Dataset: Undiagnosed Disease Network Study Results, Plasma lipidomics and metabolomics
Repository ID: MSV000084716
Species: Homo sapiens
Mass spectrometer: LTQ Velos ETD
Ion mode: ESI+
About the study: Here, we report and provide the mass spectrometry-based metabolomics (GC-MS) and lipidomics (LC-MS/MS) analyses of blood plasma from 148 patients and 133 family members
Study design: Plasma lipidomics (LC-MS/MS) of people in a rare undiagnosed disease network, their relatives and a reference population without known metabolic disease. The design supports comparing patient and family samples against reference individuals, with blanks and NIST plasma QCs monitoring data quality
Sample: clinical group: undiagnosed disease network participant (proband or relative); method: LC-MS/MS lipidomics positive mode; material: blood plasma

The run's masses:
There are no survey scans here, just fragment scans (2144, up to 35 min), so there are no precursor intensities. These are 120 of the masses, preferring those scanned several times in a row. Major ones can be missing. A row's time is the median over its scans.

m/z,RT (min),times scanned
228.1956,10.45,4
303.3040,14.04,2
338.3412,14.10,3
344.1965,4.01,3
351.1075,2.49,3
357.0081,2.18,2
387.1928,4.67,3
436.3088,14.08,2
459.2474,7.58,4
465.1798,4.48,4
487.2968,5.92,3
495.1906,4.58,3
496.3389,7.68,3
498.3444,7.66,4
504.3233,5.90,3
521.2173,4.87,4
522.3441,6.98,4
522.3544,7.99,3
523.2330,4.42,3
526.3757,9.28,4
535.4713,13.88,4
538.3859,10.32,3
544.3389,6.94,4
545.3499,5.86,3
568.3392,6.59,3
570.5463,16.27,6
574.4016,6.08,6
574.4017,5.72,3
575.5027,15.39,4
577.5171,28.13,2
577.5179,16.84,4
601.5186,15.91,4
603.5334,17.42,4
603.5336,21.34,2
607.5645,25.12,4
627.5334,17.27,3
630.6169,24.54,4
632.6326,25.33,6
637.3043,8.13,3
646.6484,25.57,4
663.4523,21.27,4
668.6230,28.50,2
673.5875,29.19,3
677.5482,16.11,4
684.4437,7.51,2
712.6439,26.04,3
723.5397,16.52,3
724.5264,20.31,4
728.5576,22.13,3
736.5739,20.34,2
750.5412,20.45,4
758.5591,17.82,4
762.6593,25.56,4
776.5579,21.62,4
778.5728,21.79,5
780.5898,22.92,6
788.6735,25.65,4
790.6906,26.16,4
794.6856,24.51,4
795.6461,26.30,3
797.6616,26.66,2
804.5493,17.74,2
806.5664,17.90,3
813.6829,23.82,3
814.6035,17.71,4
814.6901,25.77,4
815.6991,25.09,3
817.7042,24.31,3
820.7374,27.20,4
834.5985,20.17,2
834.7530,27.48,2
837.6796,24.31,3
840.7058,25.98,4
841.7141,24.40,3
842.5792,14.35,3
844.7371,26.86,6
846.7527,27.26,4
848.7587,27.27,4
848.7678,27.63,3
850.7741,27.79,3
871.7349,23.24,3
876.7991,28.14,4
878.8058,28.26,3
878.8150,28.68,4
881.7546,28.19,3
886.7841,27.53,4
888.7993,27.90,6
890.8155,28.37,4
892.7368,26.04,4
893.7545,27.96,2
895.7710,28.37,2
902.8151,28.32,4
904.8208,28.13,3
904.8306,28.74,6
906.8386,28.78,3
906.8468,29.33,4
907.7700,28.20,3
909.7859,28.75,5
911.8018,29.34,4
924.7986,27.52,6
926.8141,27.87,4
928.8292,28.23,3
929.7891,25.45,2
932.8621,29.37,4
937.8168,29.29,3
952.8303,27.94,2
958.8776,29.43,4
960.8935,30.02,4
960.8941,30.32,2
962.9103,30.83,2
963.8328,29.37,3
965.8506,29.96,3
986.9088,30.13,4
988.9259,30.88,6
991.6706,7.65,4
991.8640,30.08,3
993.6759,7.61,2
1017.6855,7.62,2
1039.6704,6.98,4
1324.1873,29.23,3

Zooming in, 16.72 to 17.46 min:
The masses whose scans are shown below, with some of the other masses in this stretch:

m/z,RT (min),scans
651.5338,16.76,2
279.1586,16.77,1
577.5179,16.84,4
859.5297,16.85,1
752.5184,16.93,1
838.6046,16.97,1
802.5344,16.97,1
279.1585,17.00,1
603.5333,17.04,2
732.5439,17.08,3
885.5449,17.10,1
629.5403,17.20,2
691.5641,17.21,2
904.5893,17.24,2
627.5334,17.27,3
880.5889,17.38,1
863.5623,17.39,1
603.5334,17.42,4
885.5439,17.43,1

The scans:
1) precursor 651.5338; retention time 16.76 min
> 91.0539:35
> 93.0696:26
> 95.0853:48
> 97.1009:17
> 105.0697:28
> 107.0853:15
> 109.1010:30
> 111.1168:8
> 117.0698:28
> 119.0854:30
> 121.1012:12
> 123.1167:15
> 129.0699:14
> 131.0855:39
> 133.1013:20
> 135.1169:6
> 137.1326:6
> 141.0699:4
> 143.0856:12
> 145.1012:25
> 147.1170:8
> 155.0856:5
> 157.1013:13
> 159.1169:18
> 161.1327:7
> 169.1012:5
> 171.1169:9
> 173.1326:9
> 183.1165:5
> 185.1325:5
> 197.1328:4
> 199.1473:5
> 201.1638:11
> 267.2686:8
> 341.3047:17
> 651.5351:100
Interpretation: C43H71O4+; most likely C43H72O5 as [M+H-H2O]+. No structure assigned.
Annotated peaks:
m/z 651.5351 C43H71O4+ (precursor)
m/z 341.3047 C21H41O3+
m/z 267.2686 C18H35O+
m/z 201.1638 C15H21+
m/z 199.1473 C15H19+
m/z 197.1328 C15H17+
m/z 185.1325 C14H17+
m/z 183.1165 C14H15+
m/z 173.1326 C13H17+
m/z 171.1169 C13H15+
m/z 169.1012 C13H13+
m/z 161.1327 C12H17+
m/z 159.1169 C12H15+
m/z 157.1013 C12H13+
m/z 155.0856 C12H11+
m/z 147.1170 C11H15+
m/z 145.1012 C11H13+
m/z 143.0856 C11H11+
m/z 141.0699 C11H9+
m/z 137.1326 C10H17+
m/z 135.1169 C10H15+
m/z 133.1013 C10H13+
m/z 131.0855 C10H11+
m/z 129.0699 C10H9+
m/z 123.1167 C9H15+
m/z 121.1012 C9H13+
m/z 119.0854 C9H11+
m/z 117.0698 C9H9+
m/z 111.1168 C8H15+
m/z 109.1010 C8H13+
m/z 107.0853 C8H11+
m/z 105.0697 C8H9+
m/z 97.1009 C7H13+
m/z 95.0853 C7H11+
m/z 93.0696 C7H9+
m/z 91.0539 C7H7+

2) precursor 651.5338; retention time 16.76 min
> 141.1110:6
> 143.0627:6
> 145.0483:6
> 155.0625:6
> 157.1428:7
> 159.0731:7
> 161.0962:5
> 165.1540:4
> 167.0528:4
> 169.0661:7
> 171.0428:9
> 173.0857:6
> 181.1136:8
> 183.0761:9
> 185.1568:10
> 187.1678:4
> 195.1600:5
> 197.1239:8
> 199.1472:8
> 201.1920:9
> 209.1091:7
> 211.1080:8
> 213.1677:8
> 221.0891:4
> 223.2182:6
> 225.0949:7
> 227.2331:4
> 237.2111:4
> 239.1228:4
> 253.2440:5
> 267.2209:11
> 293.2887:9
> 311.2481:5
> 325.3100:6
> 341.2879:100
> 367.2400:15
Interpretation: Composition C43H71O4+; not identified further. This scan alone may not settle the call. Some main peaks are unassigned, so the spectrum may be mixed.

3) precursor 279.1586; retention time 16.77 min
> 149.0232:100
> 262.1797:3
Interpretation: C16H23O4+; most likely C16H22O4 as [M+H]+. No structure assigned.
Annotated peaks:
m/z 149.0232 C8H5O3+
Structure candidates for C16H22O4 [M+H]+, most likely first:
Diisobutyl phthalate, CC(C)COC(=O)c1ccccc1C(=O)OCC(C)C, p=0.29
Dibutyl phthalate, CCCCOC(=O)c1ccccc1C(=O)OCCCC, p=0.08
Octyl hydrogen phthalate, CCCCCCCCOC(=O)c1ccccc1C(=O)O, p=0.07
MEHP, CCCCC(CC)COC(=O)c1ccccc1C(=O)O, p=0.06
other, p=0.50

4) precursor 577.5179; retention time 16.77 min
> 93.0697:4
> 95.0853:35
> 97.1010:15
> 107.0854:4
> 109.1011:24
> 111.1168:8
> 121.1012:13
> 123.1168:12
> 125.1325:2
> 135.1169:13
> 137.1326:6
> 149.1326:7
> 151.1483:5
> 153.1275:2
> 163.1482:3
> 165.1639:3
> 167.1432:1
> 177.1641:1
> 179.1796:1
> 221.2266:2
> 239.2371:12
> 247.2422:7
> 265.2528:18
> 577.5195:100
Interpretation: Composition C37H69O4+; not identified further.
Annotated peaks:
m/z 577.5195 C37H69O4+ (precursor)
m/z 265.2528 C18H33O+
m/z 247.2422 C18H31+
m/z 239.2371 C16H31O+
m/z 221.2266 C16H29+
m/z 177.1641 C13H21+
m/z 165.1639 C12H21+
m/z 163.1482 C12H19+
m/z 153.1275 C10H17O+
m/z 151.1483 C11H19+
m/z 149.1326 C11H17+
m/z 137.1326 C10H17+
m/z 135.1169 C10H15+
m/z 125.1325 C9H17+
m/z 123.1168 C9H15+
m/z 121.1012 C9H13+
m/z 111.1168 C8H15+
m/z 109.1011 C8H13+
m/z 107.0854 C8H11+
m/z 97.1010 C7H13+
m/z 95.0853 C7H11+
m/z 93.0697 C7H9+

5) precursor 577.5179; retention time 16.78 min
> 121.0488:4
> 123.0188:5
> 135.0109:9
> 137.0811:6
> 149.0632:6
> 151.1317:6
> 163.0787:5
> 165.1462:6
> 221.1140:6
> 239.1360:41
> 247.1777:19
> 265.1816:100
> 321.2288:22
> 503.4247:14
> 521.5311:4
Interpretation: Composition C37H69O4+; not identified further. This scan alone may not settle the call.

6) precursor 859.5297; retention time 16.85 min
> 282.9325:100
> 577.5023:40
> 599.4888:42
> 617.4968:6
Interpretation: Ion formula probably C43H81NaO13P+. This scan alone may not settle the call. Some main peaks are unassigned, so the spectrum may be mixed.

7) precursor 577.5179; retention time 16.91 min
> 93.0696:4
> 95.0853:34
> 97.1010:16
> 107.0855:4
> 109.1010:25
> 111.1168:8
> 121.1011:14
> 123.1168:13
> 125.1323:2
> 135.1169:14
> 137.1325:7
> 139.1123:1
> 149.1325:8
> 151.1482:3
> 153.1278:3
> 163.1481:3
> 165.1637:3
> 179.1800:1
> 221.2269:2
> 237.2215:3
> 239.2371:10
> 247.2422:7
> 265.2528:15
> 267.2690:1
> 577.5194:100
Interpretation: Composition C37H69O4+; not identified further.
Annotated peaks:
m/z 577.5194 C37H69O4+ (precursor)
m/z 265.2528 C18H33O+
m/z 247.2422 C18H31+
m/z 239.2371 C16H31O+
m/z 237.2215 C16H29O+
m/z 221.2269 C16H29+
m/z 165.1637 C12H21+
m/z 163.1481 C12H19+
m/z 153.1278 C10H17O+
m/z 151.1482 C11H19+
m/z 149.1325 C11H17+
m/z 137.1325 C10H17+
m/z 135.1169 C10H15+
m/z 125.1323 C9H17+
m/z 123.1168 C9H15+
m/z 121.1011 C9H13+
m/z 111.1168 C8H15+
m/z 109.1010 C8H13+
m/z 107.0855 C8H11+
m/z 97.1010 C7H13+
m/z 95.0853 C7H11+
m/z 93.0696 C7H9+

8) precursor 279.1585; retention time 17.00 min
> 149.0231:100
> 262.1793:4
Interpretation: C16H23O4+; most likely C16H22O4 as [M+H]+. No structure assigned. Likely class: Benzene and substituted derivatives.
Annotated peaks:
m/z 149.0231 C8H5O3+
Structure candidates for C16H22O4 [M+H]+, most likely first:
Dibutyl phthalate, CCCCOC(=O)c1ccccc1C(=O)OCCCC, p=0.27
Diisobutyl phthalate, CC(C)COC(=O)c1ccccc1C(=O)OCC(C)C, p=0.08
Octyl hydrogen phthalate, CCCCCCCCOC(=O)c1ccccc1C(=O)O, p=0.06
other, p=0.59

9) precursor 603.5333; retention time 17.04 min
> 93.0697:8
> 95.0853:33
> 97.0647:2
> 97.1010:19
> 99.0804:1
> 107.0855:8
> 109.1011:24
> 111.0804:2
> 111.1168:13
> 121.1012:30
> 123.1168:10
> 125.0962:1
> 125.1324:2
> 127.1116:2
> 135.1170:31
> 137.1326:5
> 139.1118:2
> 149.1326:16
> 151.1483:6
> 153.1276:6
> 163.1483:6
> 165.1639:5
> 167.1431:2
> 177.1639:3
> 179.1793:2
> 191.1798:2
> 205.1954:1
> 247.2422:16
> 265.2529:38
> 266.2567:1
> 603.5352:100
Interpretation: Composition C39H71O4+; not identified further.
Annotated peaks:
m/z 603.5352 C39H71O4+ (precursor)
m/z 265.2529 C18H33O+
m/z 247.2422 C18H31+
m/z 191.1798 C14H23+
m/z 179.1793 C13H23+
m/z 177.1639 C13H21+
m/z 167.1431 C11H19O+
m/z 165.1639 C12H21+
m/z 163.1483 C12H19+
m/z 153.1276 C10H17O+
m/z 151.1483 C11H19+
m/z 149.1326 C11H17+
m/z 139.1118 C9H15O+
m/z 137.1326 C10H17+
m/z 135.1170 C10H15+
m/z 127.1116 C8H15O+
m/z 125.1324 C9H17+
m/z 123.1168 C9H15+
m/z 121.1012 C9H13+
m/z 111.1168 C8H15+
m/z 111.0804 C7H11O+
m/z 109.1011 C8H13+
m/z 107.0855 C8H11+
m/z 97.1010 C7H13+
m/z 97.0647 C6H9O+
m/z 95.0853 C7H11+
m/z 93.0697 C7H9+

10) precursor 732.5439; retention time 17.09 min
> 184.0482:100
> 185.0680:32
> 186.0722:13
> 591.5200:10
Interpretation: Ion formula probably C40H77NO8P+. What was isolated is the M+2 isotope of that ion.

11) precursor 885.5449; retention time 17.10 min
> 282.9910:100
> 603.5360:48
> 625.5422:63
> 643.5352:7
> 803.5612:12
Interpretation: Ion formula probably C45H83NaO13P+. This scan alone may not settle the call.
Annotated peaks:
m/z 803.5612 C45H80NaO10+ (H3O3P lost)
m/z 603.5360 C39H71O4+

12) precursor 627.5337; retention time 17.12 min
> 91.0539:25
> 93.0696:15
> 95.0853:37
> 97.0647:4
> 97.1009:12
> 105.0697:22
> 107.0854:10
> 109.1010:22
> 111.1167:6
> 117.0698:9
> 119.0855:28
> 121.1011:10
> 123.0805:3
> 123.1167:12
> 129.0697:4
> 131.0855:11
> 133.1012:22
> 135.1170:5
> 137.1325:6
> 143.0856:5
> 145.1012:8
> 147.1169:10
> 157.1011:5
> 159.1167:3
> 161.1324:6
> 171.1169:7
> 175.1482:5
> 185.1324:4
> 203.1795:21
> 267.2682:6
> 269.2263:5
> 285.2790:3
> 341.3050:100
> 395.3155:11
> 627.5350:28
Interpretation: Ion formula probably C41H71O4+.
Annotated peaks:
m/z 627.5350 C41H71O4+ (precursor)
m/z 395.3155 C24H43O4+
m/z 341.3050 C21H41O3+
m/z 269.2263 C20H29+
m/z 267.2682 C18H35O+
m/z 203.1795 C15H23+
m/z 175.1482 C13H19+
m/z 171.1169 C13H15+
m/z 161.1324 C12H17+
m/z 157.1011 C12H13+
m/z 147.1169 C11H15+
m/z 145.1012 C11H13+
m/z 143.0856 C11H11+
m/z 137.1325 C10H17+
m/z 135.1170 C10H15+
m/z 133.1012 C10H13+
m/z 131.0855 C10H11+
m/z 129.0697 C10H9+
m/z 123.1167 C9H15+
m/z 121.1011 C9H13+
m/z 119.0855 C9H11+
m/z 117.0698 C9H9+
m/z 111.1167 C8H15+
m/z 109.1010 C8H13+
m/z 107.0854 C8H11+
m/z 105.0697 C8H9+
m/z 97.1009 C7H13+
m/z 97.0647 C6H9O+
m/z 95.0853 C7H11+
m/z 93.0696 C7H9+
m/z 91.0539 C7H7+

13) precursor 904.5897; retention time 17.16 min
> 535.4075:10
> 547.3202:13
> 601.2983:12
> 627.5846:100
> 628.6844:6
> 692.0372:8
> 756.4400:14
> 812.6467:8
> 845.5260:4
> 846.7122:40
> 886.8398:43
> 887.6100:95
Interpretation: A weak lead: PI 38:4, C47H83O13P, [M+NH4]+. Some main peaks are unassigned, so the spectrum may be mixed.

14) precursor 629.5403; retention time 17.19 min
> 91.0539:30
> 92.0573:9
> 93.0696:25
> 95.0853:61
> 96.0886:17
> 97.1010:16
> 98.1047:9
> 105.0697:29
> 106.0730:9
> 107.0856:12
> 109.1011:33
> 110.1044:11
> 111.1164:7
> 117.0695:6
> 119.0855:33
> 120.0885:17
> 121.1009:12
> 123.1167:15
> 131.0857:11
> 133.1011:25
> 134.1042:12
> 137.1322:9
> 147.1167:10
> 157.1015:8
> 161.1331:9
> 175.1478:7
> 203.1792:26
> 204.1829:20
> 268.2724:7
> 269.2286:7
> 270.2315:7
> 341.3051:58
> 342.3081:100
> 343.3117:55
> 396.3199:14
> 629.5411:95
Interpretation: Ion formula probably C41H71O4+. Likely class: Glycerolipids. What was isolated is the M+2 isotope of that ion.

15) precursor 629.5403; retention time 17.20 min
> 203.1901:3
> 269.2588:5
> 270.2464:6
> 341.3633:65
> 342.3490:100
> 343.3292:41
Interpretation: Ion formula probably C41H71O4+. What was isolated is the M+2 isotope of that ion.

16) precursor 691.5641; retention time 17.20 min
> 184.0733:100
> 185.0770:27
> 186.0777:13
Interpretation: Reads as inorganic or metal-containing ion. This scan alone may not settle the call.

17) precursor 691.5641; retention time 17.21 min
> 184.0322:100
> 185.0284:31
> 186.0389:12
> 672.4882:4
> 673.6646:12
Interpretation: Reads as inorganic or metal-containing ion. This scan alone may not settle the call.

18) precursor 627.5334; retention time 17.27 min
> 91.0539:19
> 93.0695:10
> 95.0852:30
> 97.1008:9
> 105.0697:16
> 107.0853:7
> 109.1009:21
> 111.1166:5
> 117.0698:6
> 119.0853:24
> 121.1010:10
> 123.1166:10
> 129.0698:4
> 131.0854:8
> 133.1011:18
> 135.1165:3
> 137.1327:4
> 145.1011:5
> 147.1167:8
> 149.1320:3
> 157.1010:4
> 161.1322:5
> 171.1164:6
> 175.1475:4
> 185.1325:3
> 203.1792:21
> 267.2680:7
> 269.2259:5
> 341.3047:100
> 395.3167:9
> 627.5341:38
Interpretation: Ion formula probably C41H71O4+.
Annotated peaks:
m/z 627.5341 C41H71O4+ (precursor)
m/z 395.3167 C24H43O4+
m/z 341.3047 C21H41O3+
m/z 269.2259 C20H29+
m/z 267.2680 C18H35O+
m/z 203.1792 C15H23+
m/z 171.1164 C13H15+
m/z 161.1322 C12H17+
m/z 157.1010 C12H13+
m/z 147.1167 C11H15+
m/z 145.1011 C11H13+
m/z 137.1327 C10H17+
m/z 133.1011 C10H13+
m/z 131.0854 C10H11+
m/z 129.0698 C10H9+
m/z 123.1166 C9H15+
m/z 121.1010 C9H13+
m/z 119.0853 C9H11+
m/z 117.0698 C9H9+
m/z 111.1166 C8H15+
m/z 109.1009 C8H13+
m/z 107.0853 C8H11+
m/z 105.0697 C8H9+
m/z 97.1008 C7H13+
m/z 95.0852 C7H11+
m/z 93.0695 C7H9+
m/z 91.0539 C7H7+

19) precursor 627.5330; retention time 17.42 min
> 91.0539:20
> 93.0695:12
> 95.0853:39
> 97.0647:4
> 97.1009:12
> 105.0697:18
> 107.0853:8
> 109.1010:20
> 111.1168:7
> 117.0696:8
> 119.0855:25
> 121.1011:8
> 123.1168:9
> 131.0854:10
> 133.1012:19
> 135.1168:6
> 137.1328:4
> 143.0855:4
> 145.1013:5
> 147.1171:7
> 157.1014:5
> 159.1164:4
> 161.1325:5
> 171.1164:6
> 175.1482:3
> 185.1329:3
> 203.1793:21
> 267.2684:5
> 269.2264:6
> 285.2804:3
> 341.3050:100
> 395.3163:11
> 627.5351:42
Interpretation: Ion formula probably C41H71O4+.
Annotated peaks:
m/z 627.5351 C41H71O4+ (precursor)
m/z 395.3163 C24H43O4+
m/z 341.3050 C21H41O3+
m/z 269.2264 C20H29+
m/z 267.2684 C18H35O+
m/z 203.1793 C15H23+
m/z 171.1164 C13H15+
m/z 161.1325 C12H17+
m/z 157.1014 C12H13+
m/z 147.1171 C11H15+
m/z 145.1013 C11H13+
m/z 137.1328 C10H17+
m/z 135.1168 C10H15+
m/z 133.1012 C10H13+
m/z 131.0854 C10H11+
m/z 123.1168 C9H15+
m/z 121.1011 C9H13+
m/z 119.0855 C9H11+
m/z 117.0696 C9H9+
m/z 111.1168 C8H15+
m/z 109.1010 C8H13+
m/z 107.0853 C8H11+
m/z 105.0697 C8H9+
m/z 97.1009 C7H13+
m/z 95.0853 C7H11+
m/z 93.0695 C7H9+
m/z 91.0539 C7H7+

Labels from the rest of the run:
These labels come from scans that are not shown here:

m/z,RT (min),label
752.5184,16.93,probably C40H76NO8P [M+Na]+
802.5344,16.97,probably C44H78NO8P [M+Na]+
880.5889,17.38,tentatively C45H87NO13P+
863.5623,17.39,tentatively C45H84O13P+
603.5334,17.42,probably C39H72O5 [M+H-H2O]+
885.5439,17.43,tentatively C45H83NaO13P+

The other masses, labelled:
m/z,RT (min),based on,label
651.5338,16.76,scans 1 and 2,probably C43H72O5 [M+H-H2O]+
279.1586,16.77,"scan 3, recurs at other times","probably C16H22O4 [M+H]+ (perhaps background, or a peak's tail)"
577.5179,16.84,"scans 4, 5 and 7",C37H69O4+
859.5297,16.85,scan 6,tentatively C43H81NaO13P+ (the spectrum may be mixed)
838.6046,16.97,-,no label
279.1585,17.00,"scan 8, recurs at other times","probably C16H22O4 [M+H]+ (perhaps background, or a peak's tail)"
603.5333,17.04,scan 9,C39H71O4+
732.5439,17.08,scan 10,perhaps an isotope peak of C40H77NO8P+
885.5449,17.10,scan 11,tentatively C45H83NaO13P+
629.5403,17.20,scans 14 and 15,perhaps an isotope peak of C41H71O4+
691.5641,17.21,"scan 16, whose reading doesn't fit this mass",no label
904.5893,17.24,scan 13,"tentatively PI 38:4, C47H83O13P [M+NH4]+ (the spectrum may be mixed)"
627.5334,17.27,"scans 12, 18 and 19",tentatively C41H71O4+